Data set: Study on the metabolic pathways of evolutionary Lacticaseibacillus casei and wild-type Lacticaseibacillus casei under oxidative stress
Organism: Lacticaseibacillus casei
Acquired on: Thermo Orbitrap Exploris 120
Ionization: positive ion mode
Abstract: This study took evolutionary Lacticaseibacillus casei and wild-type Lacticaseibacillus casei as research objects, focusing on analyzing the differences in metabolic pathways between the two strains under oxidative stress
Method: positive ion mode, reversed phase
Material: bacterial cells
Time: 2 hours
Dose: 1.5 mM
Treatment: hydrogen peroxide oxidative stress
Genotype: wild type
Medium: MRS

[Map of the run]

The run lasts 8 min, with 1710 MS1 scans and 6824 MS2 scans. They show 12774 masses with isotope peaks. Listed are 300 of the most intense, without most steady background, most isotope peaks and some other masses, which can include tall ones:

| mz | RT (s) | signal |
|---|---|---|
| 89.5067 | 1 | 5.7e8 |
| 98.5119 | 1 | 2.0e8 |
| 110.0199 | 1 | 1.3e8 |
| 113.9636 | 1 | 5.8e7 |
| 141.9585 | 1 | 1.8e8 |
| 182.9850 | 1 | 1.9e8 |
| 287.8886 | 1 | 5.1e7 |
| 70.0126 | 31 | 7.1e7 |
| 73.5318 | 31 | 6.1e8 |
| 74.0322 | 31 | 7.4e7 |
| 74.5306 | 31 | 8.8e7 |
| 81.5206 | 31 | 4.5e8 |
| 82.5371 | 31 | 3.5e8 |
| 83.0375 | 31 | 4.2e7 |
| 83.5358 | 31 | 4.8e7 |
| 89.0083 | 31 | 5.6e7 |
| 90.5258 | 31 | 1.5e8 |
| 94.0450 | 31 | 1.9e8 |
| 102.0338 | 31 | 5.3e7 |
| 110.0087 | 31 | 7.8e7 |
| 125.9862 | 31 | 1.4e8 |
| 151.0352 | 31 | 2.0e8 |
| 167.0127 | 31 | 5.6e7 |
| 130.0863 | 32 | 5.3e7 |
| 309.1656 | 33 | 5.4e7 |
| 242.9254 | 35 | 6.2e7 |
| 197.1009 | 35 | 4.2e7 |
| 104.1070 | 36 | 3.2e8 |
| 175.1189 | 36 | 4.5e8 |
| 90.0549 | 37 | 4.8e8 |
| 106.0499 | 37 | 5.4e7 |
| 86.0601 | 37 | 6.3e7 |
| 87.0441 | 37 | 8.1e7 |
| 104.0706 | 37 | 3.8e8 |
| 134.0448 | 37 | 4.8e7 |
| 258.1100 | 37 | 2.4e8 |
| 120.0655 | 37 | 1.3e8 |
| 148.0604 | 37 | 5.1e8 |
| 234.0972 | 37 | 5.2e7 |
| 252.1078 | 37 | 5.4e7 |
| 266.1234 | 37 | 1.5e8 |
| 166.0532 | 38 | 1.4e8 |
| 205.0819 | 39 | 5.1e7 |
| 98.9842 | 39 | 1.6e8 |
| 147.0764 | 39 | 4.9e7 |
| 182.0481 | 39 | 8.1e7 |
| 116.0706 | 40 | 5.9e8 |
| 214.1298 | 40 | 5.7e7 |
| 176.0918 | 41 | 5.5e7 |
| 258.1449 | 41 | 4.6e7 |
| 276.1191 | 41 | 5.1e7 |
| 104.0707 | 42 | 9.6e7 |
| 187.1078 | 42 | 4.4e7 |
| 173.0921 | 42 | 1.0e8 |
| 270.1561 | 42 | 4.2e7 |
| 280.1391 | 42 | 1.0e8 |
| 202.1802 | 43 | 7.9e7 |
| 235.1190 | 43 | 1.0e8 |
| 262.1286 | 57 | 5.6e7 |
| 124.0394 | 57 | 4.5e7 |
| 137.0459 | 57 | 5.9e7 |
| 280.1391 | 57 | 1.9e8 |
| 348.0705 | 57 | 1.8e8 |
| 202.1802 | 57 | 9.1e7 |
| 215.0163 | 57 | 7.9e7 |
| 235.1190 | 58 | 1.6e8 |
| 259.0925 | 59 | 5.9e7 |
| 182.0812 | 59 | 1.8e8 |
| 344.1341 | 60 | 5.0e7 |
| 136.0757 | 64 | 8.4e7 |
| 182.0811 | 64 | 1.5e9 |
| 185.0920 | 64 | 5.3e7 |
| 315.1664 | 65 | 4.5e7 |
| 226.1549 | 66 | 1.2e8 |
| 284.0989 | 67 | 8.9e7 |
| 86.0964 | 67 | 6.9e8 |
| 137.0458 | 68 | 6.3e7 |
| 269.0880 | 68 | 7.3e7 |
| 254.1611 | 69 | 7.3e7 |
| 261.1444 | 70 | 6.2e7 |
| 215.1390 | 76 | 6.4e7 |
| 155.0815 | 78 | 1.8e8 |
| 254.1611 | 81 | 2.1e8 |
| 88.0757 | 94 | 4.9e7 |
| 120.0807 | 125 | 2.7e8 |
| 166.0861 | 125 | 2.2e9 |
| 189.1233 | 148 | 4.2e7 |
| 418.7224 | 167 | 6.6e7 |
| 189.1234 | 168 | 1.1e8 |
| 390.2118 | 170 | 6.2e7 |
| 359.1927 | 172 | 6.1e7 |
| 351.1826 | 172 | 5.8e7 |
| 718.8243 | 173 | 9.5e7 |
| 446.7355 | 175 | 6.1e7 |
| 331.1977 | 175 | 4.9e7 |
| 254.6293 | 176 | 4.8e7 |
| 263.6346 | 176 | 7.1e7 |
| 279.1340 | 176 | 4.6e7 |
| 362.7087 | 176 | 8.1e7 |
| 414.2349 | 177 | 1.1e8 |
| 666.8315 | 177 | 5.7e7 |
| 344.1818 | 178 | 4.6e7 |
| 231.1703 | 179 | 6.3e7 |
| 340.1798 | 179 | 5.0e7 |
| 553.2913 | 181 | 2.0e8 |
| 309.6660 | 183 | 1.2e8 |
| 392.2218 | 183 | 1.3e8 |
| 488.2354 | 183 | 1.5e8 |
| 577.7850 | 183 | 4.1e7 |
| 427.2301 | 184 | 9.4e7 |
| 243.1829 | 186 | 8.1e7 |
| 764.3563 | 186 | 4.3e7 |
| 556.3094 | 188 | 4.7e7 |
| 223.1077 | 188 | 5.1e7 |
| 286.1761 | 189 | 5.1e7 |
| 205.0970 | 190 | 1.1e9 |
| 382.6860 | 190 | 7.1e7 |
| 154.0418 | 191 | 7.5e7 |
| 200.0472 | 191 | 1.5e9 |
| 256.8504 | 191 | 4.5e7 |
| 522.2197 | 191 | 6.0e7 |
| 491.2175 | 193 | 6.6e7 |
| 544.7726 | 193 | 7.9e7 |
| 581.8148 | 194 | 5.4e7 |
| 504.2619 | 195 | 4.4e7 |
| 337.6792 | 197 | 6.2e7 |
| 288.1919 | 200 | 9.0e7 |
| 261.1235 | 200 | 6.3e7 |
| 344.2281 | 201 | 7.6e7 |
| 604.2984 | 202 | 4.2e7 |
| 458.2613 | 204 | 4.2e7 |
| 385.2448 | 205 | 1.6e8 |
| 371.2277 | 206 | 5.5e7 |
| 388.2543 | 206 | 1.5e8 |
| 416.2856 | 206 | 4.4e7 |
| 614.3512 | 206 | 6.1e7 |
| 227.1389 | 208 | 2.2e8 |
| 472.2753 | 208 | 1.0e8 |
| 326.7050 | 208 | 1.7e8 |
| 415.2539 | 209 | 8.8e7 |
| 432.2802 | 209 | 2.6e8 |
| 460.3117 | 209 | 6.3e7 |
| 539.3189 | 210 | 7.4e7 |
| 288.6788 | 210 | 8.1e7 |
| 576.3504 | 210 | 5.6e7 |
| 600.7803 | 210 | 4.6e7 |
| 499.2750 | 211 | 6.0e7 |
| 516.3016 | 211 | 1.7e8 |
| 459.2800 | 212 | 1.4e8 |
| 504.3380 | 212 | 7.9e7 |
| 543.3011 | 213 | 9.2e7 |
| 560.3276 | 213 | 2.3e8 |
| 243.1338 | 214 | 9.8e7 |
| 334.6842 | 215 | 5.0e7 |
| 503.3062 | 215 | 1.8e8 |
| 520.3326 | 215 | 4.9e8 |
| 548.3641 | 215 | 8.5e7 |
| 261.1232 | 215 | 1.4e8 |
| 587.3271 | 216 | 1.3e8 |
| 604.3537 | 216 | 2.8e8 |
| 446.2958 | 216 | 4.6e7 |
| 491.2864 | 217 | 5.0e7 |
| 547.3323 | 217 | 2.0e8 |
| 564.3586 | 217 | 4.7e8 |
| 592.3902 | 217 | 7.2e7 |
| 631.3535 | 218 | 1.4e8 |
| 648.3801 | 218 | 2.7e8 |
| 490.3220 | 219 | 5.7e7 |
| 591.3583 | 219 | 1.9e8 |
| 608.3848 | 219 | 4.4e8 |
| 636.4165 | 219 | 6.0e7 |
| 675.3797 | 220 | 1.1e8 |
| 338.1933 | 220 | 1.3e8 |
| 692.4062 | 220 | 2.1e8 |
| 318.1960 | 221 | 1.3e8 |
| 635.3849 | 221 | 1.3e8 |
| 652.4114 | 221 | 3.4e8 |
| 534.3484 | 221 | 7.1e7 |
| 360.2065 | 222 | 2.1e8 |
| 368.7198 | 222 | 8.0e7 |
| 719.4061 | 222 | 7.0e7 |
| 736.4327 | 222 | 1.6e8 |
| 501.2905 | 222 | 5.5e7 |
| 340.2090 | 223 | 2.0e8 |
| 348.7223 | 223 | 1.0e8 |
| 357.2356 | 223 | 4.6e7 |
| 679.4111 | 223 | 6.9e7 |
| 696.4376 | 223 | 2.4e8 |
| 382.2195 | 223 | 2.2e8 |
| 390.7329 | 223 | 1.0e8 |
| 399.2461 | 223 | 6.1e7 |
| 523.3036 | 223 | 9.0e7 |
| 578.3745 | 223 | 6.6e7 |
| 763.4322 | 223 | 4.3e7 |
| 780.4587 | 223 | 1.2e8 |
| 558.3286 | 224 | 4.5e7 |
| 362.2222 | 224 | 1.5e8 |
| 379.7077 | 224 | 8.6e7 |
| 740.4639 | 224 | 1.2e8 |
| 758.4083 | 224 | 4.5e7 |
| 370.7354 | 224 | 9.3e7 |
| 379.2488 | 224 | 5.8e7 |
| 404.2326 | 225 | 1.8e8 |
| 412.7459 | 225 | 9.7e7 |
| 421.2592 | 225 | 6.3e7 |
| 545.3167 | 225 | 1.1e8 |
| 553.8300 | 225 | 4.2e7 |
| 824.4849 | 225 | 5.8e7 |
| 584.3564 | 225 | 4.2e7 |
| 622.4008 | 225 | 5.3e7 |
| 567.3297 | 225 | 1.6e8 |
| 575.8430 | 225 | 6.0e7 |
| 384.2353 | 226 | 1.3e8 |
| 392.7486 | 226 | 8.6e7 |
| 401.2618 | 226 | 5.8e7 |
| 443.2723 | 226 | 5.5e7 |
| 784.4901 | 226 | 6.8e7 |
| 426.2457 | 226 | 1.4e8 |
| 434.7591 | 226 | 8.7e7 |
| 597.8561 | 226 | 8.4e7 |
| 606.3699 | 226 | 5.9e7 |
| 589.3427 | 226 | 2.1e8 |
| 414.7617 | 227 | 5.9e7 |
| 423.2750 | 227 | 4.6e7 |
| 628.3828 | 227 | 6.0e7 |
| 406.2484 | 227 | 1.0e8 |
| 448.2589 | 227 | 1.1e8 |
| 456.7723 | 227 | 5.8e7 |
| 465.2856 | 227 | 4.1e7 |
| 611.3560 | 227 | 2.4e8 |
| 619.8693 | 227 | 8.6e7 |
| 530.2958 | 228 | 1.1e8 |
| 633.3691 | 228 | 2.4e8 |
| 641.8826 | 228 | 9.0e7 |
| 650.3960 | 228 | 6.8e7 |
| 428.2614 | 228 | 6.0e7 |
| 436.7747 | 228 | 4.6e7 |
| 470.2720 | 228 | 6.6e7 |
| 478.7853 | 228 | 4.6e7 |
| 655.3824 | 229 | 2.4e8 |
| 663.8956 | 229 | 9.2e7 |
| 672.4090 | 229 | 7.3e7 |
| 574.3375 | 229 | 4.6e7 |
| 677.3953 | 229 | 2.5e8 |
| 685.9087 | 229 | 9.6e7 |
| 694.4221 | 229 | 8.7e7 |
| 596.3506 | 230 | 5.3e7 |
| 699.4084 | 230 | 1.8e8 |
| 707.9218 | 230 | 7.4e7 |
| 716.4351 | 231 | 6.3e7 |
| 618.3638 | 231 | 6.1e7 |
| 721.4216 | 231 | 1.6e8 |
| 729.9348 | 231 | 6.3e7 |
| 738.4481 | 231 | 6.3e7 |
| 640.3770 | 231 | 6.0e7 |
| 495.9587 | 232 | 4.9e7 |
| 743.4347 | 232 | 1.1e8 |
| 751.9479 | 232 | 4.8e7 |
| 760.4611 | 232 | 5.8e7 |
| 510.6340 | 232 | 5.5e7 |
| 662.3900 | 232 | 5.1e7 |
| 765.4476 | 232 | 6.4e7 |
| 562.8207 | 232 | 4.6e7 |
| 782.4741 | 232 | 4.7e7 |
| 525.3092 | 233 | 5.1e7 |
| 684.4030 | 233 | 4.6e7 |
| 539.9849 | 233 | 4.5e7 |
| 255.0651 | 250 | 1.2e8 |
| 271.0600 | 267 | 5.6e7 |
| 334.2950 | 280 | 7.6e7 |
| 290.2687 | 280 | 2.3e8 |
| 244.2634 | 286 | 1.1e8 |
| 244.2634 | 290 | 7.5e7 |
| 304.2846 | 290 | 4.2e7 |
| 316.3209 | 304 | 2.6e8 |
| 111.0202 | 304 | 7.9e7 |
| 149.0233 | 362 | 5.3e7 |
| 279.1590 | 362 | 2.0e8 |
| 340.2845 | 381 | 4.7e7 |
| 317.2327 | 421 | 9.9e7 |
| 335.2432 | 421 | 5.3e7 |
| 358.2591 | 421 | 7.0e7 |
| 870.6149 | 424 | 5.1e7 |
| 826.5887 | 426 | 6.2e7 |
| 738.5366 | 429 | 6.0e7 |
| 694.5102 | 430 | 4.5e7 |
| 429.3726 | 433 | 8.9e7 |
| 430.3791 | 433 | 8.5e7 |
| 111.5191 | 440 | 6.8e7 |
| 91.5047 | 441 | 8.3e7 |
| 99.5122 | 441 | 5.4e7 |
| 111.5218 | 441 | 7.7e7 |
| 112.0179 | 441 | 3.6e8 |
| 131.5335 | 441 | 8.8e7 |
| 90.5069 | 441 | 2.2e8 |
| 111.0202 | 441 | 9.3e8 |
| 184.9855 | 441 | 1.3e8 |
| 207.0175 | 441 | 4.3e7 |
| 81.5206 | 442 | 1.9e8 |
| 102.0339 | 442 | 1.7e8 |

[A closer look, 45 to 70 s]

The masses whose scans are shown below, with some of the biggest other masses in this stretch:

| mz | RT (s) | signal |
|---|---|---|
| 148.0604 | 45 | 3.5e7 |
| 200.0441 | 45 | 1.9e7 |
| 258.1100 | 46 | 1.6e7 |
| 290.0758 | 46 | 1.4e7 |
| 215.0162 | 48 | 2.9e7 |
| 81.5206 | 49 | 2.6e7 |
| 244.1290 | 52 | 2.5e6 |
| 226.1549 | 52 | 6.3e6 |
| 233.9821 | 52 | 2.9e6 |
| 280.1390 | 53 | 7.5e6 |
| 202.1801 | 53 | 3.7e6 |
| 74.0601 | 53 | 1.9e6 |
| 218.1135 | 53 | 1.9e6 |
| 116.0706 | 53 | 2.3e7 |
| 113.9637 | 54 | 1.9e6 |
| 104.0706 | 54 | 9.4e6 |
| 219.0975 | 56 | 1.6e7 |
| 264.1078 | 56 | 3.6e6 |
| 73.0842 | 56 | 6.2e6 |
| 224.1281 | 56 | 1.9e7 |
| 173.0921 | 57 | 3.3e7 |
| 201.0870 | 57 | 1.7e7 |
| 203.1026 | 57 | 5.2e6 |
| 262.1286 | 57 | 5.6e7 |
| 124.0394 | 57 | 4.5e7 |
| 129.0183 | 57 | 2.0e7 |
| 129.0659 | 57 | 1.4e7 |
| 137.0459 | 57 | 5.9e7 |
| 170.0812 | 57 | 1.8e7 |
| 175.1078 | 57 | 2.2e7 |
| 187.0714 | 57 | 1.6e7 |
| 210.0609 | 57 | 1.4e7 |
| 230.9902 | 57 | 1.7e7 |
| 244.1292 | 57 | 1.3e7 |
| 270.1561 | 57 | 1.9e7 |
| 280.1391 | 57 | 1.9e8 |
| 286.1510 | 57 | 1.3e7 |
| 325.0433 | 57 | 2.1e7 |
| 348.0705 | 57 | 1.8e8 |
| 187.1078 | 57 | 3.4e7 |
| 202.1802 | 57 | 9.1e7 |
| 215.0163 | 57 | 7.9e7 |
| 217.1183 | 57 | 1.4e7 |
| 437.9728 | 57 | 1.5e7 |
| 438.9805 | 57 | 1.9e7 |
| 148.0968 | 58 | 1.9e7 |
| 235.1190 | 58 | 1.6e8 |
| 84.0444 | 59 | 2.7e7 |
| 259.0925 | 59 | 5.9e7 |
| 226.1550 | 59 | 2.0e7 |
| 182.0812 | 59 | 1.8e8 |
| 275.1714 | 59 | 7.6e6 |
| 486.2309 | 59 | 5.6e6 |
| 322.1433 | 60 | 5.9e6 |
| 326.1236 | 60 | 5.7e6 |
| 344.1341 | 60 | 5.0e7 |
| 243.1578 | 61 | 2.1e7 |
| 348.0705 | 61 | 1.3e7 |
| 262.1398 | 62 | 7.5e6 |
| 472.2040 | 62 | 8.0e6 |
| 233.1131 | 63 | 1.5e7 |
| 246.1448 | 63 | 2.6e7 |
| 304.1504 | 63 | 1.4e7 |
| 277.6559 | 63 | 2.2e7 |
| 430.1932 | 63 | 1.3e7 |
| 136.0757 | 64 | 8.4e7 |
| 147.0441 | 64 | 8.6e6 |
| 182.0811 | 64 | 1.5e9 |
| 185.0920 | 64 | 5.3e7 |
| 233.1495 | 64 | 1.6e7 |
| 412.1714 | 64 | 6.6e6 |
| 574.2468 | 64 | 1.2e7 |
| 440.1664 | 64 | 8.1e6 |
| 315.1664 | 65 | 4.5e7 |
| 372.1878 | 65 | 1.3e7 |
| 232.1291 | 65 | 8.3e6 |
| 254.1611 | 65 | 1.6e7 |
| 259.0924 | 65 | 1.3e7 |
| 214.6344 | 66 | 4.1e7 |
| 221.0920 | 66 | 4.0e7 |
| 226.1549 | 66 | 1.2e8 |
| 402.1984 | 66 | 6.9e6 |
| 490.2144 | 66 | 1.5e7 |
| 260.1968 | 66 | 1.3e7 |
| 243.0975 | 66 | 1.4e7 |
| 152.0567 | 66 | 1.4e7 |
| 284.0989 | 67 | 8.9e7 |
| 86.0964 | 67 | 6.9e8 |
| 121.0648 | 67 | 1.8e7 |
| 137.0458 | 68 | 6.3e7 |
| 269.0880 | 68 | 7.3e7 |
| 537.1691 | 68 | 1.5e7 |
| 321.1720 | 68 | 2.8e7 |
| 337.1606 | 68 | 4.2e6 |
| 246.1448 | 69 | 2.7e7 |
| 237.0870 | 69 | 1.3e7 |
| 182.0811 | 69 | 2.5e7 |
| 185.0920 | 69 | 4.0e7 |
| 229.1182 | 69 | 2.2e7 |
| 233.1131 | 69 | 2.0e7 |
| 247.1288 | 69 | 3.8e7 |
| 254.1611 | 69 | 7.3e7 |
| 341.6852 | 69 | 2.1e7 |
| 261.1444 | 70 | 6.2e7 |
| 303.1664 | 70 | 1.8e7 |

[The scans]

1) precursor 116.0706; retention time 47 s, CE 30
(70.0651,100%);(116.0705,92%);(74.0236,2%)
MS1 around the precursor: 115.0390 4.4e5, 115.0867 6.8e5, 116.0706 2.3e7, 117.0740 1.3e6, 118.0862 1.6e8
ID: Composition C5H10NO2+; not identified further. Possibly formed in the source.
Peak assignments: 116.0705 C5H10NO2+ (precursor); 70.0651 C4H8N+ (loss of CH2O2)

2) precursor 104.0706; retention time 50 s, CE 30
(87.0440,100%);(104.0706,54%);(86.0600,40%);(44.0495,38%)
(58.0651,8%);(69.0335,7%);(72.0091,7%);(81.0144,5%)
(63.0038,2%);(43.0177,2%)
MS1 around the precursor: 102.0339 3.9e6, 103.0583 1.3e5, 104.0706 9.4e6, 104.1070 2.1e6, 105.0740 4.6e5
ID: Likely formula C4H9NO2 ([M+H]+, ion C4H10NO2+).
Candidates for C4H9NO2 [M+H]+, with the chance of each: gamma-Aminobutyric acid, NCCCC(=O)O, p=0.21; not listed, p=0.79
Peak assignments: 104.0706 C4H10NO2+ (precursor); 87.0440 C4H7O2+ (loss of NH3); 86.0600 C4H8NO+ (loss of H2O); 69.0335 C4H5O+ (loss of H2O + NH3); 58.0651 C3H8N+ (loss of CH2O2); 44.0495 C2H6N+ (loss of C2H4O2)

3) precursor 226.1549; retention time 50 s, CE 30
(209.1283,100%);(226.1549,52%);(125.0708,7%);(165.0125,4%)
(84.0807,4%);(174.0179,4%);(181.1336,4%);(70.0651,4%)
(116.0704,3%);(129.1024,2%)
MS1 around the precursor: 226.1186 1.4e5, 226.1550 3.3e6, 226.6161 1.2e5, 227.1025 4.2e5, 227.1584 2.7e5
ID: Likely formula C11H19N3O2 ([M+H]+, ion C11H20N3O2+). Likely class: Carboxylic acids and derivatives.
Candidates for C11H19N3O2 [M+H]+, with the chance of each: NCCCCC1NC(=O)C2CCCN2C1=O, p=0.40; not listed, p=0.60
Peak assignments: 226.1549 C11H20N3O2+ (precursor); 209.1283 C11H17N2O2+ (loss of NH3); 125.0708 C6H9N2O+; 84.0807 C5H10N+

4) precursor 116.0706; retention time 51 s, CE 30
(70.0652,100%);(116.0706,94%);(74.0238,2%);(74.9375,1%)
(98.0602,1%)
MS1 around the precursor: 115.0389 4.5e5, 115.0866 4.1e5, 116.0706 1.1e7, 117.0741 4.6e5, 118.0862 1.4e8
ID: Composition C5H10NO2+; not identified further. Possibly formed in the source.
Peak assignments: 116.0706 C5H10NO2+ (precursor); 70.0652 C4H8N+ (loss of CH2O2)

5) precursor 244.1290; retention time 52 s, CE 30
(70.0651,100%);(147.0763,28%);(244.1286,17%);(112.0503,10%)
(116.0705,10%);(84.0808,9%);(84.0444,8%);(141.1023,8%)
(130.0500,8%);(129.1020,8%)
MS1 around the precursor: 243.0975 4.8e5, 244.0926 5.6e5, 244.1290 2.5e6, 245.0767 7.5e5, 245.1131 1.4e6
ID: Likely formula C10H17N3O4 ([M+H]+, ion C10H18N3O4+).
Candidates for C10H17N3O4 [M+H]+, with the chance of each: Pro-Gln, NC(=O)CCC(NC(=O)C1CCCN1)C(=O)O, p=0.40; not listed, p=0.60
Peak assignments: 244.1286 C10H18N3O4+ (precursor); 147.0763 C5H11N2O3+ (loss of C5H7NO); 141.1023 C7H13N2O+; 130.0500 C5H8NO3+; 129.1020 C6H13N2O+; 116.0705 C5H10NO2+; 112.0503 C4H6N3O+; 84.0808 C5H10N+; 84.0444 C4H6NO+; 70.0651 C4H8N+

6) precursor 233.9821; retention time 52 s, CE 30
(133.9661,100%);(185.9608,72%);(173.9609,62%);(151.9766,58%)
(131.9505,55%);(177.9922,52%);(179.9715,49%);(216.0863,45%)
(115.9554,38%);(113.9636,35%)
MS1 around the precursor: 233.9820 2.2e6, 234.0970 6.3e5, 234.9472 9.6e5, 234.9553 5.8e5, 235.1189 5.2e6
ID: Reads as metal adduct ion.

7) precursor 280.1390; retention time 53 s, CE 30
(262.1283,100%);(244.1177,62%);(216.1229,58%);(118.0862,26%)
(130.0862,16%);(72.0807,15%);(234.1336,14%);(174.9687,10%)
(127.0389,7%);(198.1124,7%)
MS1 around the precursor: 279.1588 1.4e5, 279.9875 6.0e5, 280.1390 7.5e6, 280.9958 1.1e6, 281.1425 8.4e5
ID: Level 3: related to the [M+H]+ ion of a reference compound, CC(C)CC(NC(C=O)C(O)C(O)C(O)CO)C(=O)O, with -CH2 (-14.0157 Da). Likely C11H21NO7, observed as [M+H]+. The formula is firmer than the structure.
Peak assignments: 262.1283 C11H20NO6+ (loss of H2O); 244.1177 C11H18NO5+ (loss of 2 H2O); 234.1336 C10H20NO5+ (loss of CH2O2); 216.1229 C10H18NO4+ (loss of CH2O2 + H2O); 198.1124 C10H16NO3+; 127.0389 C6H7O3+; 118.0862 C5H12NO2+; 72.0807 C4H10N+

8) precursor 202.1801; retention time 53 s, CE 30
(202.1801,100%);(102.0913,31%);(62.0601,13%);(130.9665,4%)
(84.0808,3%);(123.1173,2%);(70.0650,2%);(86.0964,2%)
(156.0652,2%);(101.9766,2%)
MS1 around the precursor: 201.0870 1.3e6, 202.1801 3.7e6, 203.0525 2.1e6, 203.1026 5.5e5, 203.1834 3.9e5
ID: Tentative: 4-Hydroxy-1-(2-hydroxyethyl)-2,2,6,6-tetramethylpiperidine (C11H23NO2, [M+H]+), C1(C)(C)CC(O)CC(C)(C)N1CCO, or a close isomer.
Peak assignments: 202.1801 C11H24NO2+ (precursor); 123.1173 C9H15+; 102.0913 C5H12NO+; 84.0808 C5H10N+; 62.0601 C2H8NO+

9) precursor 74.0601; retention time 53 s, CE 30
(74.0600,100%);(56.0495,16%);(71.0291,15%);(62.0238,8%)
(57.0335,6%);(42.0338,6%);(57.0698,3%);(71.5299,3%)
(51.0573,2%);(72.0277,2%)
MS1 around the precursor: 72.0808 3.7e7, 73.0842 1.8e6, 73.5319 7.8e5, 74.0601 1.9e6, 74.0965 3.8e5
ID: Likely formula C3H7NO ([M+H]+, ion C3H8NO+).

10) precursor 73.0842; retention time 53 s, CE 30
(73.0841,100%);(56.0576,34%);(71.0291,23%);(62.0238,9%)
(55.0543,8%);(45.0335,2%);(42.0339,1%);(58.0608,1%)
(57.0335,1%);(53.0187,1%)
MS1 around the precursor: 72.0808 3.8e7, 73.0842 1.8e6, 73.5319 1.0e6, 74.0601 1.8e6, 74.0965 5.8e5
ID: Composition C4H10N+; not identified further. The selected precursor is its M+1 isotope peak.

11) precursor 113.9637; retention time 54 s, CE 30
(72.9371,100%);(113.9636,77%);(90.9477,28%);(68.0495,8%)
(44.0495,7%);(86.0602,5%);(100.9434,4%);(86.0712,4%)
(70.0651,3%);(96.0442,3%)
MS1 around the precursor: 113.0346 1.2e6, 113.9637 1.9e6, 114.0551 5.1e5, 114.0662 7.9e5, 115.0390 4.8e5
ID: Reads as iron adduct ion (FeC2H4NO+).

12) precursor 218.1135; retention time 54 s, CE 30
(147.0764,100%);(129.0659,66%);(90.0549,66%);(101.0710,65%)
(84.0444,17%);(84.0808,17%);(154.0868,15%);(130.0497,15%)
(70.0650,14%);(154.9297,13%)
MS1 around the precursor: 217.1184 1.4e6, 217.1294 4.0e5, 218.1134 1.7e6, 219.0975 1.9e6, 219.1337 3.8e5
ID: Likely formula C8H15N3O4 ([M+H]+, ion C8H16N3O4+).
Peak assignments: 147.0764 C5H11N2O3+ (loss of C3H5NO); 130.0497 C5H8NO3+ (loss of C3H8N2O); 129.0659 C5H9N2O2+ (loss of C3H7NO2); 101.0710 C4H9N2O+; 90.0549 C3H8NO2+; 84.0808 C5H10N+; 84.0444 C4H6NO+; 70.0650 C4H8N+

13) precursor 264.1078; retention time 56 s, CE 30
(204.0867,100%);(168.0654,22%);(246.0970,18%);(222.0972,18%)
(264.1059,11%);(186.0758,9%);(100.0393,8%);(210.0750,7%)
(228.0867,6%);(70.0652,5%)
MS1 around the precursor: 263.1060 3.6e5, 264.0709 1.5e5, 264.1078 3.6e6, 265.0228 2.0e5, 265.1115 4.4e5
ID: Composition C10H18NO7+; not identified further.
Peak assignments: 264.1059 C10H18NO7+ (precursor); 246.0970 C10H16NO6+ (loss of H2O); 228.0867 C10H14NO5+ (loss of 2 H2O); 222.0972 C8H16NO6+ (loss of C2H2O); 204.0867 C8H14NO5+ (loss of C2H4O2); 186.0758 C8H12NO4+ (loss of C2H6O3); 168.0654 C8H10NO3+; 100.0393 C4H6NO2+; 70.0652 C4H8N+

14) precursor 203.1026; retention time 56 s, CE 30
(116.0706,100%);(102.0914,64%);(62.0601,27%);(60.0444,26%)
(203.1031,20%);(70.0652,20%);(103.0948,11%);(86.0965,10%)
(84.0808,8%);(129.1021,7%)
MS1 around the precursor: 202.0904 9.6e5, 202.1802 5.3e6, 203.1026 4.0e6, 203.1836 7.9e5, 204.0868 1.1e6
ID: Likely formula C8H14N2O4 ([M+H]+, ion C8H15N2O4+).
Candidates for C8H14N2O4 [M+H]+, with the chance of each: Ser-Pro, NC(CO)C(=O)N1CCCC1C(=O)O, p=0.41; not listed, p=0.59
Peak assignments: 203.1031 C8H15N2O4+ (precursor); 129.1021 C6H13N2O+ (loss of C2H2O3); 116.0706 C5H10NO2+ (loss of C3H5NO2); 102.0914 C5H12NO+; 86.0965 C5H12N+; 84.0808 C5H10N+; 70.0652 C4H8N+; 62.0601 C2H8NO+; 60.0444 C2H6NO+

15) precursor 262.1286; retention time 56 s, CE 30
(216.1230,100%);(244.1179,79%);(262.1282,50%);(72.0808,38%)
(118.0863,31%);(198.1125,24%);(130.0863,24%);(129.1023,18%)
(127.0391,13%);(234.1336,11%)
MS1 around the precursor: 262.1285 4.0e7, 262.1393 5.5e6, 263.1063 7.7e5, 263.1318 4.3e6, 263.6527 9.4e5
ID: Composition C11H20NO6+; not identified further.
Peak assignments: 262.1282 C11H20NO6+ (precursor); 244.1179 C11H18NO5+ (loss of H2O); 234.1336 C10H20NO5+ (loss of CO); 216.1230 C10H18NO4+ (loss of CH2O2); 198.1125 C10H16NO3+ (loss of CH2O2 + H2O); 130.0863 C6H12NO2+; 127.0391 C6H7O3+; 118.0863 C5H12NO2+; 72.0808 C4H10N+

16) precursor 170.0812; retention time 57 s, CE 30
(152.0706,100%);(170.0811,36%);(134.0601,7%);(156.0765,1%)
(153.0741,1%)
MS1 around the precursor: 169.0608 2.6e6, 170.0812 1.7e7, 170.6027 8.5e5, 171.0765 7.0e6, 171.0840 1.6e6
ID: Best structure, with high confidence: pyridoxine, Cc1ncc(CO)c(CO)c1O (C8H11NO3, [M+H]+).
Candidates for C8H11NO3 [M+H]+, with the chance of each: pyridoxine, Cc1ncc(CO)c(CO)c1O, p=0.90; not listed, p=0.10
Peak assignments: 170.0811 C8H12NO3+ (precursor); 152.0706 C8H10NO2+ (loss of H2O); 134.0601 C8H8NO+ (loss of 2 H2O)

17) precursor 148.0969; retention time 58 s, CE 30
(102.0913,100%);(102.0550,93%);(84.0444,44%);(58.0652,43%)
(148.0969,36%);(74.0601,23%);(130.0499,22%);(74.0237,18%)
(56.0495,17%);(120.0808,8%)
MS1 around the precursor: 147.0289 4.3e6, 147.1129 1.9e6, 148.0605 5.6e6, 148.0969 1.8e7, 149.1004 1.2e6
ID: Composition C6H14NO3+; not identified further.
Peak assignments: 148.0969 C6H14NO3+ (precursor); 102.0913 C5H12NO+ (loss of CH2O2); 102.0550 C4H8NO2+ (loss of C2H6O); 84.0444 C4H6NO+; 74.0601 C3H8NO+ (loss of C3H6O2); 74.0237 C2H4NO2+ (loss of C4H10O); 58.0652 C3H8N+ (loss of C3H6O3); 56.0495 C3H6N+ (loss of C3H8O3)

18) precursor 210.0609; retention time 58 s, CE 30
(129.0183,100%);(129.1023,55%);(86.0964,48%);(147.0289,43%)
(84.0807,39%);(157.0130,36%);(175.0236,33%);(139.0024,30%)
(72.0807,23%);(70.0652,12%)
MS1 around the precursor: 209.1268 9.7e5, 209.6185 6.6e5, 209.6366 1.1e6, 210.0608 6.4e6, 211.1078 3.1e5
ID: Composition C6H12NO7+; not identified further.
Peak assignments: 175.0236 C6H7O6+ (loss of H2O + NH3); 157.0130 C6H5O5+ (loss of 2 H2O + NH3); 147.0289 C5H7O5+ (loss of CH5NO2); 129.0183 C5H5O4+

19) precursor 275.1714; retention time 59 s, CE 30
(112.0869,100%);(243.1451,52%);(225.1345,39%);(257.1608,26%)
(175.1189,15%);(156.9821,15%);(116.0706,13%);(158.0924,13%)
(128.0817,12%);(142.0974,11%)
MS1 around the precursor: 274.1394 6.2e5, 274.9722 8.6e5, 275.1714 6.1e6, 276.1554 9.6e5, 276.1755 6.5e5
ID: Likely formula C11H22N4O4 ([M+H]+, ion C11H23N4O4+).
Peak assignments: 257.1608 C11H21N4O3+ (loss of H2O); 243.1451 C10H19N4O3+ (loss of CH4O); 225.1345 C10H17N4O2+; 175.1189 C6H15N4O2+; 158.0924 C6H12N3O2+; 142.0974 C6H12N3O+; 128.0817 C5H10N3O+; 116.0706 C5H10NO2+; 112.0869 C5H10N3+

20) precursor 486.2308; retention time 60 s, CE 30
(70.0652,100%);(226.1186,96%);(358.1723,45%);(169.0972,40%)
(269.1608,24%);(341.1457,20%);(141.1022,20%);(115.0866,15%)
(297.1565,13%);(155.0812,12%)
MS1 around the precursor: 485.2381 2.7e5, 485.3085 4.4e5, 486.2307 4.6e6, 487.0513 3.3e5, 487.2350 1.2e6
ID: Likely formula C19H31N7O8 ([M+H]+, ion C19H32N7O8+).
Candidates for C19H31N7O8 [M+H]+, with the chance of each: CC(N)C(=O)NCC(=O)N1CCCC1C(=O)NC(C)C(=O)NCC(=O)NC(CC(N)=O)C(=O)O (in silico), p=0.11; not listed, p=0.89
Peak assignments: 358.1723 C14H24N5O6+; 341.1457 C14H21N4O6+; 297.1565 C13H21N4O4+; 269.1608 C12H21N4O3+; 226.1186 C10H16N3O3+; 169.0972 C8H13N2O2+; 155.0812 C7H11N2O2+; 141.1022 C7H13N2O+; 115.0866 C5H11N2O+; 70.0652 C4H8N+

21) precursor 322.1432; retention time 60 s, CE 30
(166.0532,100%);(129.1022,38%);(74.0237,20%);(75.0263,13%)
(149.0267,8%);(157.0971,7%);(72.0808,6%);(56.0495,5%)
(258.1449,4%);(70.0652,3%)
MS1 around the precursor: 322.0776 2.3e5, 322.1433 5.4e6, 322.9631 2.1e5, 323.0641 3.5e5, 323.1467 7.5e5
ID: Likely formula C12H23N3O5S ([M+H]+, ion C12H24N3O5S+).
Candidates for C12H23N3O5S [M+H]+, with the chance of each: CC(C)C(NC(=O)CN)C(=O)NC(CCS(C)=O)C(=O)O (in silico), p=0.11; CC(C)C(N)C(=O)NCC(=O)NC(CCS(C)=O)C(=O)O (in silico), p=0.03; not listed, p=0.86
Peak assignments: 166.0532 C5H12NO3S+; 157.0971 C7H13N2O2+; 149.0267 C5H9O3S+; 129.1022 C6H13N2O+; 75.0263 C3H7S+; 74.0237 C2H4NO2+; 72.0808 C4H10N+; 56.0495 C3H6N+

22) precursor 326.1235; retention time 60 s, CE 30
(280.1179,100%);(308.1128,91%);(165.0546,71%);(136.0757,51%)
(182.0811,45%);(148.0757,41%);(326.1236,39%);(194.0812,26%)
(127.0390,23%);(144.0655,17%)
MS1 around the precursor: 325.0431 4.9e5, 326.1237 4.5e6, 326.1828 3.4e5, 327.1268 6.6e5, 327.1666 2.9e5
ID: Composition C15H20NO7+; not identified further.
Peak assignments: 326.1236 C15H20NO7+ (precursor); 308.1128 C15H18NO6+ (loss of H2O); 280.1179 C14H18NO5+ (loss of CH2O2); 194.0812 C10H12NO3+; 182.0811 C9H12NO3+; 165.0546 C9H9O3+; 148.0757 C9H10NO+; 144.0655 C6H10NO3+; 136.0757 C8H10NO+; 127.0390 C6H7O3+

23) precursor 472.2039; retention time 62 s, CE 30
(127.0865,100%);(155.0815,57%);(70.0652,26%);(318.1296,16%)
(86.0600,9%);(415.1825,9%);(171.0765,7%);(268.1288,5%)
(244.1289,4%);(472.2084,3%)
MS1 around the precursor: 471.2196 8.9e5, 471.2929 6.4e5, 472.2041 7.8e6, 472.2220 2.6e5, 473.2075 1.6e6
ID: Likely formula C19H29N5O9 ([M+H]+, ion C19H30N5O9+). Likely class: Polypeptides.
Candidates for C19H29N5O9 [M+H]+, with the chance of each: NCC(=O)N1CCCC1C(=O)N1CC(O)CC1C(=O)NCC(=O)NC(CCC(=O)O)C(=O)O (in silico), p=0.17; not listed, p=0.83
Peak assignments: 472.2084 C19H30N5O9+ (precursor); 415.1825 C17H27N4O8+ (loss of C2H3NO); 318.1296 C12H20N3O7+; 268.1288 C12H18N3O4+; 171.0765 C7H11N2O3+; 155.0815 C7H11N2O2+; 127.0865 C6H11N2O+; 86.0600 C4H8NO+; 70.0652 C4H8N+

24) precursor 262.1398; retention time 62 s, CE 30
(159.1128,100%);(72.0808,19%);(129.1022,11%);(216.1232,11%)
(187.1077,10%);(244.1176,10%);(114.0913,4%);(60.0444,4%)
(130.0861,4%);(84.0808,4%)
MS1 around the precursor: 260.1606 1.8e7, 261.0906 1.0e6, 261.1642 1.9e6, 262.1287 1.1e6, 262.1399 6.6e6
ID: Likely formula C10H19N3O5 ([M+H]+, ion C10H20N3O5+).
Candidates for C10H19N3O5 [M+H]+, with the chance of each: Ser-Val-Gly, CC(C)C(NC(=O)C(N)CO)C(=O)NCC(=O)O, p=0.41; not listed, p=0.59
Peak assignments: 187.1077 C8H15N2O3+ (loss of C2H5NO2); 159.1128 C7H15N2O2+; 130.0861 C6H12NO2+; 129.1022 C6H13N2O+; 114.0913 C6H12NO+; 84.0808 C5H10N+; 72.0808 C4H10N+; 60.0444 C2H6NO+

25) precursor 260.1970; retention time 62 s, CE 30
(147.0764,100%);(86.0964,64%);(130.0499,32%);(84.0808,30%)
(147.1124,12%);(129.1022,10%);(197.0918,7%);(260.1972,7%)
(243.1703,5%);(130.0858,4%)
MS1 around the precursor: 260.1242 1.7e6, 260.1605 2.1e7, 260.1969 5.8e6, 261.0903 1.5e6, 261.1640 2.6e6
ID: Likely formula C12H25N3O3 ([M+H]+, ion C12H26N3O3+). Likely class: Carboxylic acids and derivatives.
Peak assignments: 260.1972 C12H26N3O3+ (precursor); 243.1703 C12H23N2O3+ (loss of NH3); 147.1124 C6H15N2O2+; 147.0764 C5H11N2O3+; 130.0858 C6H12NO2+; 130.0499 C5H8NO3+; 129.1022 C6H13N2O+; 86.0964 C5H12N+; 84.0808 C5H10N+

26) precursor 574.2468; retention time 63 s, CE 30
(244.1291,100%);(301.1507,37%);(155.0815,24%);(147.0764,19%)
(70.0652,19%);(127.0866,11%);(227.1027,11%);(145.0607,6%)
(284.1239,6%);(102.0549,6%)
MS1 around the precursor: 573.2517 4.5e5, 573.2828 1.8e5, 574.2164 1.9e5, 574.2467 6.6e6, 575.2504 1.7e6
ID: Likely formula C22H35N7O11 ([M+H]+, ion C22H36N7O11+).
Candidates for C22H35N7O11 [M+H]+, with the chance of each: NCC(=O)NC(CO)C(=O)NC(CCC(=O)O)C(=O)NCC(=O)N1CCCC1C(=O)NC(CCC(N)=O)C(=O)O (in silico), p=0.10; not listed, p=0.90
Peak assignments: 301.1507 C12H21N4O5+; 284.1239 C12H18N3O5+; 244.1291 C10H18N3O4+; 227.1027 C10H15N2O4+; 155.0815 C7H11N2O2+; 147.0764 C5H11N2O3+; 145.0607 C5H9N2O3+; 127.0866 C6H11N2O+; 102.0549 C4H8NO2+; 70.0652 C4H8N+

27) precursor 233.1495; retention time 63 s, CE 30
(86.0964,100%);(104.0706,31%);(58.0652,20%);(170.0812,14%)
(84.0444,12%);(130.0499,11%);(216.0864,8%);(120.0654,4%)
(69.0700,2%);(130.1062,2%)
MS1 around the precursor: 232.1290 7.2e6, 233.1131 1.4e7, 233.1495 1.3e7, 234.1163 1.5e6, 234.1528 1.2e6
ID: Likely formula C10H20N2O4 ([M+H]+, ion C10H21N2O4+).
Peak assignments: 170.0812 C8H12NO3+; 130.0499 C5H8NO3+; 120.0654 C4H10NO3+; 104.0706 C4H10NO2+; 86.0964 C5H12N+; 84.0444 C4H6NO+; 58.0652 C3H8N+

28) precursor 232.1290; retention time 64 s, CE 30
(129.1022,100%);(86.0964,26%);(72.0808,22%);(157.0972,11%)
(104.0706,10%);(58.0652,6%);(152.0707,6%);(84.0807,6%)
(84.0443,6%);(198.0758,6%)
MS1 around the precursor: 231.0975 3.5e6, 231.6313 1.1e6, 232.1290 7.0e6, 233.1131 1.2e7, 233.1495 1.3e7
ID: Likely formula C9H17N3O4 ([M+H]+, ion C9H18N3O4+). Likely class: Carboxylic acids and derivatives.
Peak assignments: 157.0972 C7H13N2O2+ (loss of C2H5NO2); 152.0707 C8H10NO2+; 129.1022 C6H13N2O+; 104.0706 C4H10NO2+; 86.0964 C5H12N+; 84.0807 C5H10N+; 84.0443 C4H6NO+; 72.0808 C4H10N+; 58.0652 C3H8N+

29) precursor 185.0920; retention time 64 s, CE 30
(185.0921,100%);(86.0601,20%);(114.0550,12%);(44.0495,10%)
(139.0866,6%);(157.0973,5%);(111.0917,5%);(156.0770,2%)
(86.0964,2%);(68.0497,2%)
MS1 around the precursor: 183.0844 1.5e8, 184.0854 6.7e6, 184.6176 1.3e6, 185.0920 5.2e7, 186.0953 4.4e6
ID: Composition C8H13N2O3+; not identified further. Likely class: Carboxylic acids and derivatives.
Candidates for C8H12N2O3 [M+H]+, with the chance of each: S,R,R-cyclo(Ala, OHPro), CC1N=C(O)C2CC(O)CN2C1=O, p=0.16; not listed, p=0.84
Peak assignments: 185.0921 C8H13N2O3+ (precursor); 157.0973 C7H13N2O2+ (loss of CO); 139.0866 C7H11N2O+ (loss of CH2O2); 114.0550 C5H8NO2+ (loss of C3H5NO); 111.0917 C6H11N2+ (loss of C2H2O3); 86.0964 C5H12N+ (loss of C3HNO3); 86.0601 C4H8NO+ (loss of C4H5NO2); 68.0497 C4H6N+; 44.0495 C2H6N+

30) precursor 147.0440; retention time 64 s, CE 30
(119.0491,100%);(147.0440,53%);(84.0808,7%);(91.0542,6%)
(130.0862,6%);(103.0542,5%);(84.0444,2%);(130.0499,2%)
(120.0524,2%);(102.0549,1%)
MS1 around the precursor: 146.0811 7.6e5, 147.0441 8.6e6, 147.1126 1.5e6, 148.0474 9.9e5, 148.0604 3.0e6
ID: Composition C9H7O2+; not identified further. Possibly formed in the source.
Peak assignments: 147.0440 C9H7O2+ (precursor); 119.0491 C8H7O+ (loss of CO); 103.0542 C8H7+ (loss of CO2); 91.0542 C7H7+ (loss of C2O2)

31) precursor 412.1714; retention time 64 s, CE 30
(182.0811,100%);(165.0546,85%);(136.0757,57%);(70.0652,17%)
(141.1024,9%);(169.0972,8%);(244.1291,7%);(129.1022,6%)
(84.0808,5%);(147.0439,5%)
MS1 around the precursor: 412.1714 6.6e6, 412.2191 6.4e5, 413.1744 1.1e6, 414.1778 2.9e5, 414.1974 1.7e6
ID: Likely formula C18H25N3O8 ([M+H]+, ion C18H26N3O8+).
Peak assignments: 244.1291 C10H18N3O4+; 182.0811 C9H12NO3+; 169.0972 C8H13N2O2+; 165.0546 C9H9O3+; 147.0439 C9H7O2+; 141.1024 C7H13N2O+; 136.0757 C8H10NO+; 129.1022 C6H13N2O+; 84.0808 C5H10N+; 70.0652 C4H8N+

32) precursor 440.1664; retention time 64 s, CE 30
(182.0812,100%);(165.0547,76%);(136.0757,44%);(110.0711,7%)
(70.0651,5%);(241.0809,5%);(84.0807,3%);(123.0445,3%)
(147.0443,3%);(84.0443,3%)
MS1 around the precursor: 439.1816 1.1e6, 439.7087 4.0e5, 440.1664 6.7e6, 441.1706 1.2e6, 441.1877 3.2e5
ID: Likely formula C19H25N3O9 ([M+H]+, ion C19H26N3O9+).
Candidates for C19H25N3O9 [M+H]+, with the chance of each: NC(CCC(=O)NC(CCC(=O)NC(Cc1ccc(O)cc1)C(=O)O)C(=O)O)C(=O)O (in silico), p=0.15; NC(CCC(=O)NC(CCC(=O)O)C(=O)NC(Cc1ccc(O)cc1)C(=O)O)C(=O)O (in silico), p=0.03; not listed, p=0.82
Peak assignments: 241.0809 C10H13N2O5+; 182.0812 C9H12NO3+; 165.0547 C9H9O3+; 136.0757 C8H10NO+; 110.0711 C5H8N3+; 70.0651 C4H8N+

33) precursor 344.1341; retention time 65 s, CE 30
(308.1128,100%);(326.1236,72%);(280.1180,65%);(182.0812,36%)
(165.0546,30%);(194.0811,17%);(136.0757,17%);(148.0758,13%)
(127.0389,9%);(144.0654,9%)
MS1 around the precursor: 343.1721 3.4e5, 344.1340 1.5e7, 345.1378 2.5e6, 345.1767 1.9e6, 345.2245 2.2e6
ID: Likely N-Fructosyl tyrosine, O=C(O)C(Cc1ccc(O)cc1)NCC1(O)OC(CO)C(O)C1O or a close isomer (C15H21NO8, [M+H]+).
Candidates for C15H21NO8 [M+H]+, with the chance of each: N-Fructosyl tyrosine, O=C(O)C(Cc1ccc(O)cc1)NCC1(O)OC(CO)C(O)C1O, p=0.27; N-(1-deoxy-fructopyranos-1-yl)-tyrosine betaine, O=C(O)C(Cc1ccc(O)cc1)NCC1(O)OCC(O)C(O)C1O, p=0.15; O=C(O)C(Cc1ccc(O)cc1)NCC(=O)C(O)C(O)C(O)CO, p=0.03; not listed, p=0.55
Peak assignments: 326.1236 C15H20NO7+ (loss of H2O); 308.1128 C15H18NO6+ (loss of 2 H2O); 280.1180 C14H18NO5+ (loss of CH2O2 + H2O); 194.0811 C10H12NO3+; 182.0812 C9H12NO3+; 165.0546 C9H9O3+; 148.0758 C9H10NO+; 144.0654 C6H10NO3+; 136.0757 C8H10NO+; 127.0389 C6H7O3+

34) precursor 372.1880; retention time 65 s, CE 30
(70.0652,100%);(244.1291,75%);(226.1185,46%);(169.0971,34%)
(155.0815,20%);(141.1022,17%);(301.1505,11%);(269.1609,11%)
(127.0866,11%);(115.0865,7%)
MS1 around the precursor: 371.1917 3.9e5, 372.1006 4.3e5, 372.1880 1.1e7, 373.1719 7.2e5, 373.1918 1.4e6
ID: Likely formula C15H25N5O6 ([M+H]+, ion C15H26N5O6+).
Candidates for C15H25N5O6 [M+H]+, with the chance of each: CC(N)C(=O)NCC(=O)N1CCCC1C(=O)NC(C)C(=O)NCC(=O)O (in silico), p=0.21; not listed, p=0.79
Peak assignments: 301.1505 C12H21N4O5+ (loss of C3H5NO); 269.1609 C12H21N4O3+; 244.1291 C10H18N3O4+; 226.1185 C10H16N3O3+; 169.0971 C8H13N2O2+; 155.0815 C7H11N2O2+; 141.1022 C7H13N2O+; 127.0866 C6H11N2O+; 115.0865 C5H11N2O+; 70.0652 C4H8N+

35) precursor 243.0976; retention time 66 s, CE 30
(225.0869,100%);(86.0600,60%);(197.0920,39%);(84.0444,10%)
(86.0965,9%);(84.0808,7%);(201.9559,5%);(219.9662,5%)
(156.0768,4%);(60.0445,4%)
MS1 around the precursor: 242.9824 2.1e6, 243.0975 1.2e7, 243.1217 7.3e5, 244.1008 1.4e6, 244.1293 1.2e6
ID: Likely formula C10H14N2O5 ([M+H]+, ion C10H15N2O5+). Likely class: Carboxylic acids and derivatives.
Candidates for C10H14N2O5 [M+H]+, with the chance of each: O=C(O)CCC1NC(=O)C2CC(O)CN2C1=O (in silico), p=0.20; not listed, p=0.80
Peak assignments: 225.0869 C10H13N2O4+ (loss of H2O); 197.0920 C9H13N2O3+ (loss of CH2O2); 86.0965 C5H12N+; 86.0600 C4H8NO+; 84.0808 C5H10N+; 84.0444 C4H6NO+; 60.0445 C2H6NO+

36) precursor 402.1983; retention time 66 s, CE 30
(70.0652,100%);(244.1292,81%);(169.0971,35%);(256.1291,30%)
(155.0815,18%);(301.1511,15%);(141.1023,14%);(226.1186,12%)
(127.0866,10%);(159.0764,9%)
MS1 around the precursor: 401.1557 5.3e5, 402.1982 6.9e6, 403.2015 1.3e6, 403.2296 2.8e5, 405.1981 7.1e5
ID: Likely formula C16H27N5O7 ([M+H]+, ion C16H28N5O7+). Likely class: Polypeptides.
Peak assignments: 301.1511 C12H21N4O5+; 256.1291 C11H18N3O4+; 244.1292 C10H18N3O4+; 226.1186 C10H16N3O3+; 169.0971 C8H13N2O2+; 159.0764 C6H11N2O3+; 155.0815 C7H11N2O2+; 141.1023 C7H13N2O+; 127.0866 C6H11N2O+; 70.0652 C4H8N+

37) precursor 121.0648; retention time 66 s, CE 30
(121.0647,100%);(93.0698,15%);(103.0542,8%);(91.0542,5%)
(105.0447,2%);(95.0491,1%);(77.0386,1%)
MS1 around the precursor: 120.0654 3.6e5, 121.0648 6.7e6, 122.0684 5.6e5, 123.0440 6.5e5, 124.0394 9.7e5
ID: Composition C8H9O+; not identified further.
Peak assignments: 121.0647 C8H9O+ (precursor); 103.0542 C8H7+ (loss of H2O); 95.0491 C6H7O+ (loss of C2H2); 93.0698 C7H9+ (loss of CO); 91.0542 C7H7+ (loss of CH2O); 77.0386 C6H5+ (loss of C2H4O)

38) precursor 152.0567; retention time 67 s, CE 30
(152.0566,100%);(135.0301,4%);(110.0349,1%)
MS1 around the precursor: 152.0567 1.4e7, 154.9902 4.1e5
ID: Composition C5H6N5O+; not identified further.
Peak assignments: 152.0566 C5H6N5O+ (precursor); 135.0301 C5H3N4O+ (loss of NH3); 110.0349 C4H4N3O+ (loss of CH2N2)

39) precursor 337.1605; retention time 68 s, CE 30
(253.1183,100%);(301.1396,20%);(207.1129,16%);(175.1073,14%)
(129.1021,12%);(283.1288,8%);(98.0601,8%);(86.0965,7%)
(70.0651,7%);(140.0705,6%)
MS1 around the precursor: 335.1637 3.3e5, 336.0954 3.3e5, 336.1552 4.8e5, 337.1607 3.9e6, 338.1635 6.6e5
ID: Likely formula C13H24N2O8 ([M+H]+, ion C13H25N2O8+).
Candidates for C13H24N2O8 [M+H]+, with the chance of each: CC(C)C(NC(=O)CNC(C=O)C(O)C(O)C(O)CO)C(=O)O (in silico), p=0.13; not listed, p=0.87
Peak assignments: 301.1396 C13H21N2O6+ (loss of 2 H2O); 283.1288 C13H19N2O5+ (loss of 3 H2O); 253.1183 C12H17N2O4+; 207.1129 C11H15N2O2+; 175.1073 C7H15N2O3+; 140.0705 C7H10NO2+; 129.1021 C6H13N2O+; 98.0601 C5H8NO+; 86.0965 C5H12N+; 70.0651 C4H8N+

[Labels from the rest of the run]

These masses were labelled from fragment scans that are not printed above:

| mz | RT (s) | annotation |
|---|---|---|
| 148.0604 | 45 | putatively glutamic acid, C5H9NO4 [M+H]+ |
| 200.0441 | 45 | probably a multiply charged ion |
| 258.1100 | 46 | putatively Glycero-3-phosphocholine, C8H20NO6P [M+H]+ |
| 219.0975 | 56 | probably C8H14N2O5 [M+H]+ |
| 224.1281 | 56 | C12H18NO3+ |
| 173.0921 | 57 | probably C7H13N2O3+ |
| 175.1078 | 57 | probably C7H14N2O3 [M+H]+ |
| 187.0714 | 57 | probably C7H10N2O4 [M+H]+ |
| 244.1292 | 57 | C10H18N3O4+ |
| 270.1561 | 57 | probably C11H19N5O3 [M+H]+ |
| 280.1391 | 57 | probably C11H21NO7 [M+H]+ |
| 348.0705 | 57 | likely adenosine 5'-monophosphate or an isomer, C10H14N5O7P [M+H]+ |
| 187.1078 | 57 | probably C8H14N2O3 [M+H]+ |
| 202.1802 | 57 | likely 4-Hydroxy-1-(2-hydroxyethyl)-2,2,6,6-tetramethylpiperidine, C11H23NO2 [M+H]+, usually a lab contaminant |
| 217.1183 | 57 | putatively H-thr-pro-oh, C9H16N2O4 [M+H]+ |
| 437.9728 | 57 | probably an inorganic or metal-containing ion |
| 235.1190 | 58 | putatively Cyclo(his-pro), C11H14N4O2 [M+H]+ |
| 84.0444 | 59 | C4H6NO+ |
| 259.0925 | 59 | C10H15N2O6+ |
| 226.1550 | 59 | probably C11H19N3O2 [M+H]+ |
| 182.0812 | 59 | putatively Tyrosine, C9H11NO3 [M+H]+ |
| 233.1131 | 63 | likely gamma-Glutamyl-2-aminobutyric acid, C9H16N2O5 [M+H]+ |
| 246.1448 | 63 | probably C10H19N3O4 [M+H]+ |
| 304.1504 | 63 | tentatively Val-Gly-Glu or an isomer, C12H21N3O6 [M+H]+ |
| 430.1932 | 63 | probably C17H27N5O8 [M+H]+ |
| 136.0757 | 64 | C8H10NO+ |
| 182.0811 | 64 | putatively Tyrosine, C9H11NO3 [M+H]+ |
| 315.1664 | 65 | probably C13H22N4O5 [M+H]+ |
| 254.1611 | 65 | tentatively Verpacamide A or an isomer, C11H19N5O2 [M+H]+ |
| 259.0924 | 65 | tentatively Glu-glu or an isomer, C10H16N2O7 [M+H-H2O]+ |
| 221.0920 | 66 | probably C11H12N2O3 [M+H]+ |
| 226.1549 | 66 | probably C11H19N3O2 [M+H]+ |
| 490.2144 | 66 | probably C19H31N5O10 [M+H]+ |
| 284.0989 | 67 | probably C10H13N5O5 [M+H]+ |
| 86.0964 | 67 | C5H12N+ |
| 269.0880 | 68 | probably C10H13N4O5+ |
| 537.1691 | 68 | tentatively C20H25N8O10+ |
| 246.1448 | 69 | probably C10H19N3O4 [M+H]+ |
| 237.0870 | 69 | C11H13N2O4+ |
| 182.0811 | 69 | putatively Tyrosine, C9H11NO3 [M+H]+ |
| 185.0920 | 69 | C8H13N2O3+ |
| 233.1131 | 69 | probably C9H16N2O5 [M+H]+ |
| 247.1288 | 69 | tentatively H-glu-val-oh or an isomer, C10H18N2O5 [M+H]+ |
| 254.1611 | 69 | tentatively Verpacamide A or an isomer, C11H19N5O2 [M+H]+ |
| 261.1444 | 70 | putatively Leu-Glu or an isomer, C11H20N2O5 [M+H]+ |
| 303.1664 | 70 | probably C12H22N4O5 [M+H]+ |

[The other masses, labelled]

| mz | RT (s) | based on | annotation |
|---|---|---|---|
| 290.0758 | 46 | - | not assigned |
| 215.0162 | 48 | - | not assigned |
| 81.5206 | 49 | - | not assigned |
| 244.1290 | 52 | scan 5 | probably C10H17N3O4 [M+H]+ |
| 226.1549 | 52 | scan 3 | probably C11H19N3O2 [M+H]+ |
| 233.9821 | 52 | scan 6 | probably a metal adduct ion |
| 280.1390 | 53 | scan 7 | probably C11H21NO7 [M+H]+ |
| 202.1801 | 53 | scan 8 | tentatively 4-Hydroxy-1-(2-hydroxyethyl)-2,2,6,6-tetramethylpiperidine or an isomer, C11H23NO2 [M+H]+, usually a lab contaminant |
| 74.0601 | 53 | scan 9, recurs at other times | probably C3H7NO [M+H]+ (perhaps background, or a peak's tail) |
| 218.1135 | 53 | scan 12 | probably C8H15N3O4 [M+H]+ |
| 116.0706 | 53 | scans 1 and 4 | C5H10NO2+ |
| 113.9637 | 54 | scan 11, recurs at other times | probably an iron adduct ion (perhaps background, or a peak's tail) |
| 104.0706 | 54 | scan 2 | probably C4H9NO2 [M+H]+ |
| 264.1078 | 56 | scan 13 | C10H18NO7+ |
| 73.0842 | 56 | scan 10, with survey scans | probably an isotope peak of 72.0808 |
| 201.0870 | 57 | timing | probably [M+H-H2O]+ of the molecule that gives 219.0975 (C8H14N2O5) |
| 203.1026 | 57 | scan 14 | probably C8H14N2O4 [M+H]+ |
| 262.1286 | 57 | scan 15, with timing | probably [M+H-H2O]+ of the molecule that gives 280.1391 (C11H21NO7) |
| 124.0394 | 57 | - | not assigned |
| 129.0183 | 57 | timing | probably an in-source fragment of the molecule that gives 210.0609 (C6H8O7) |
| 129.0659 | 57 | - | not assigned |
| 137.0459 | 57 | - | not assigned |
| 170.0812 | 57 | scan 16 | pyridoxine, C8H11NO3 [M+H]+ |
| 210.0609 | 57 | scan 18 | C6H12NO7+, which with 215.0163, 230.9902 and 129.0183 fits [M+NH4]+ of C6H8O7 |
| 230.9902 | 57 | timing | probably [M+K]+ of the molecule that gives 210.0609 (C6H8O7) |
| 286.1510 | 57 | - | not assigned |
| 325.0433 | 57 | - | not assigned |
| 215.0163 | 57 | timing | probably [M+Na]+ of the molecule that gives 210.0609 (C6H8O7) |
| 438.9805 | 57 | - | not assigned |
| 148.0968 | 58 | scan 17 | C6H14NO3+ |
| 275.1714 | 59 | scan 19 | probably C11H22N4O4 [M+H]+ |
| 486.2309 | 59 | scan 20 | probably C19H31N7O8 [M+H]+ |
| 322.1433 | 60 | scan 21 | probably C12H23N3O5S [M+H]+ |
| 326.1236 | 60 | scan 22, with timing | probably [M+H-H2O]+ of the molecule that gives 344.1341 (likely N-Fructosyl tyrosine or an isomer) |
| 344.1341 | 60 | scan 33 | likely N-Fructosyl tyrosine or an isomer, C15H21NO8 [M+H]+ |
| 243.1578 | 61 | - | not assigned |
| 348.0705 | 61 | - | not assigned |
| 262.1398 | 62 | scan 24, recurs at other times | probably C10H19N3O5 [M+H]+ (perhaps background, or a peak's tail) |
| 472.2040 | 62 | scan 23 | probably C19H29N5O9 [M+H]+ |
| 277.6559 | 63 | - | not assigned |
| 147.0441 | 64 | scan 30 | C9H7O2+ |
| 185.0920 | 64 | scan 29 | C8H13N2O3+ |
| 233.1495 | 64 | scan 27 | probably C10H20N2O4 [M+H]+ |
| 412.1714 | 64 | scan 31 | probably C18H25N3O8 [M+H]+ |
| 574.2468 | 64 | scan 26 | probably C22H35N7O11 [M+H]+ |
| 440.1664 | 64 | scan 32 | probably C19H25N3O9 [M+H]+ |
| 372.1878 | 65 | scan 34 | probably C15H25N5O6 [M+H]+ |
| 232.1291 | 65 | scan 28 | probably C9H17N3O4 [M+H]+ |
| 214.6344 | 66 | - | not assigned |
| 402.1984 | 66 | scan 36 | probably C16H27N5O7 [M+H]+ |
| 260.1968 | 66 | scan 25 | probably C12H25N3O3 [M+H]+ |
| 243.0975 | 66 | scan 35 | probably C10H14N2O5 [M+H]+ |
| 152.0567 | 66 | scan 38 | C5H6N5O+ |
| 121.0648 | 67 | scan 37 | C8H9O+ |
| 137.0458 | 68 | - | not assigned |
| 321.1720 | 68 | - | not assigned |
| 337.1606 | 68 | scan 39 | probably C13H24N2O8 [M+H]+ |
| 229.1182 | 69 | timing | probably [M+H-H2O]+ of the molecule that gives 247.1288 (tentatively H-glu-val-oh or an isomer) |
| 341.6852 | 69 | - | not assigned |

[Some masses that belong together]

- At 56 s, 2 masses probably come from one molecule, C8H14N2O5: 219.0975 [M+H]+ and 201.0870 [M+H-H2O]+.
- At 57 s, 2 masses probably come from one molecule, C11H21NO7: 280.1391 [M+H]+ and 262.1286 [M+H-H2O]+.
- At 57 s, 4 masses probably come from one molecule, C6H8O7: 210.0609 [M+NH4]+, 215.0163 [M+Na]+, 230.9902 [M+K]+ and 129.0183 fragment.
- At 60 s, 2 masses probably come from one molecule, likely N-Fructosyl tyrosine or an isomer (C15H21NO8): 344.1341 [M+H]+ and 326.1236 [M+H-H2O]+.
- At 69 s, 2 masses probably come from one molecule, tentatively H-glu-val-oh or an isomer (C10H18N2O5): 247.1288 [M+H]+ and 229.1182 [M+H-H2O]+.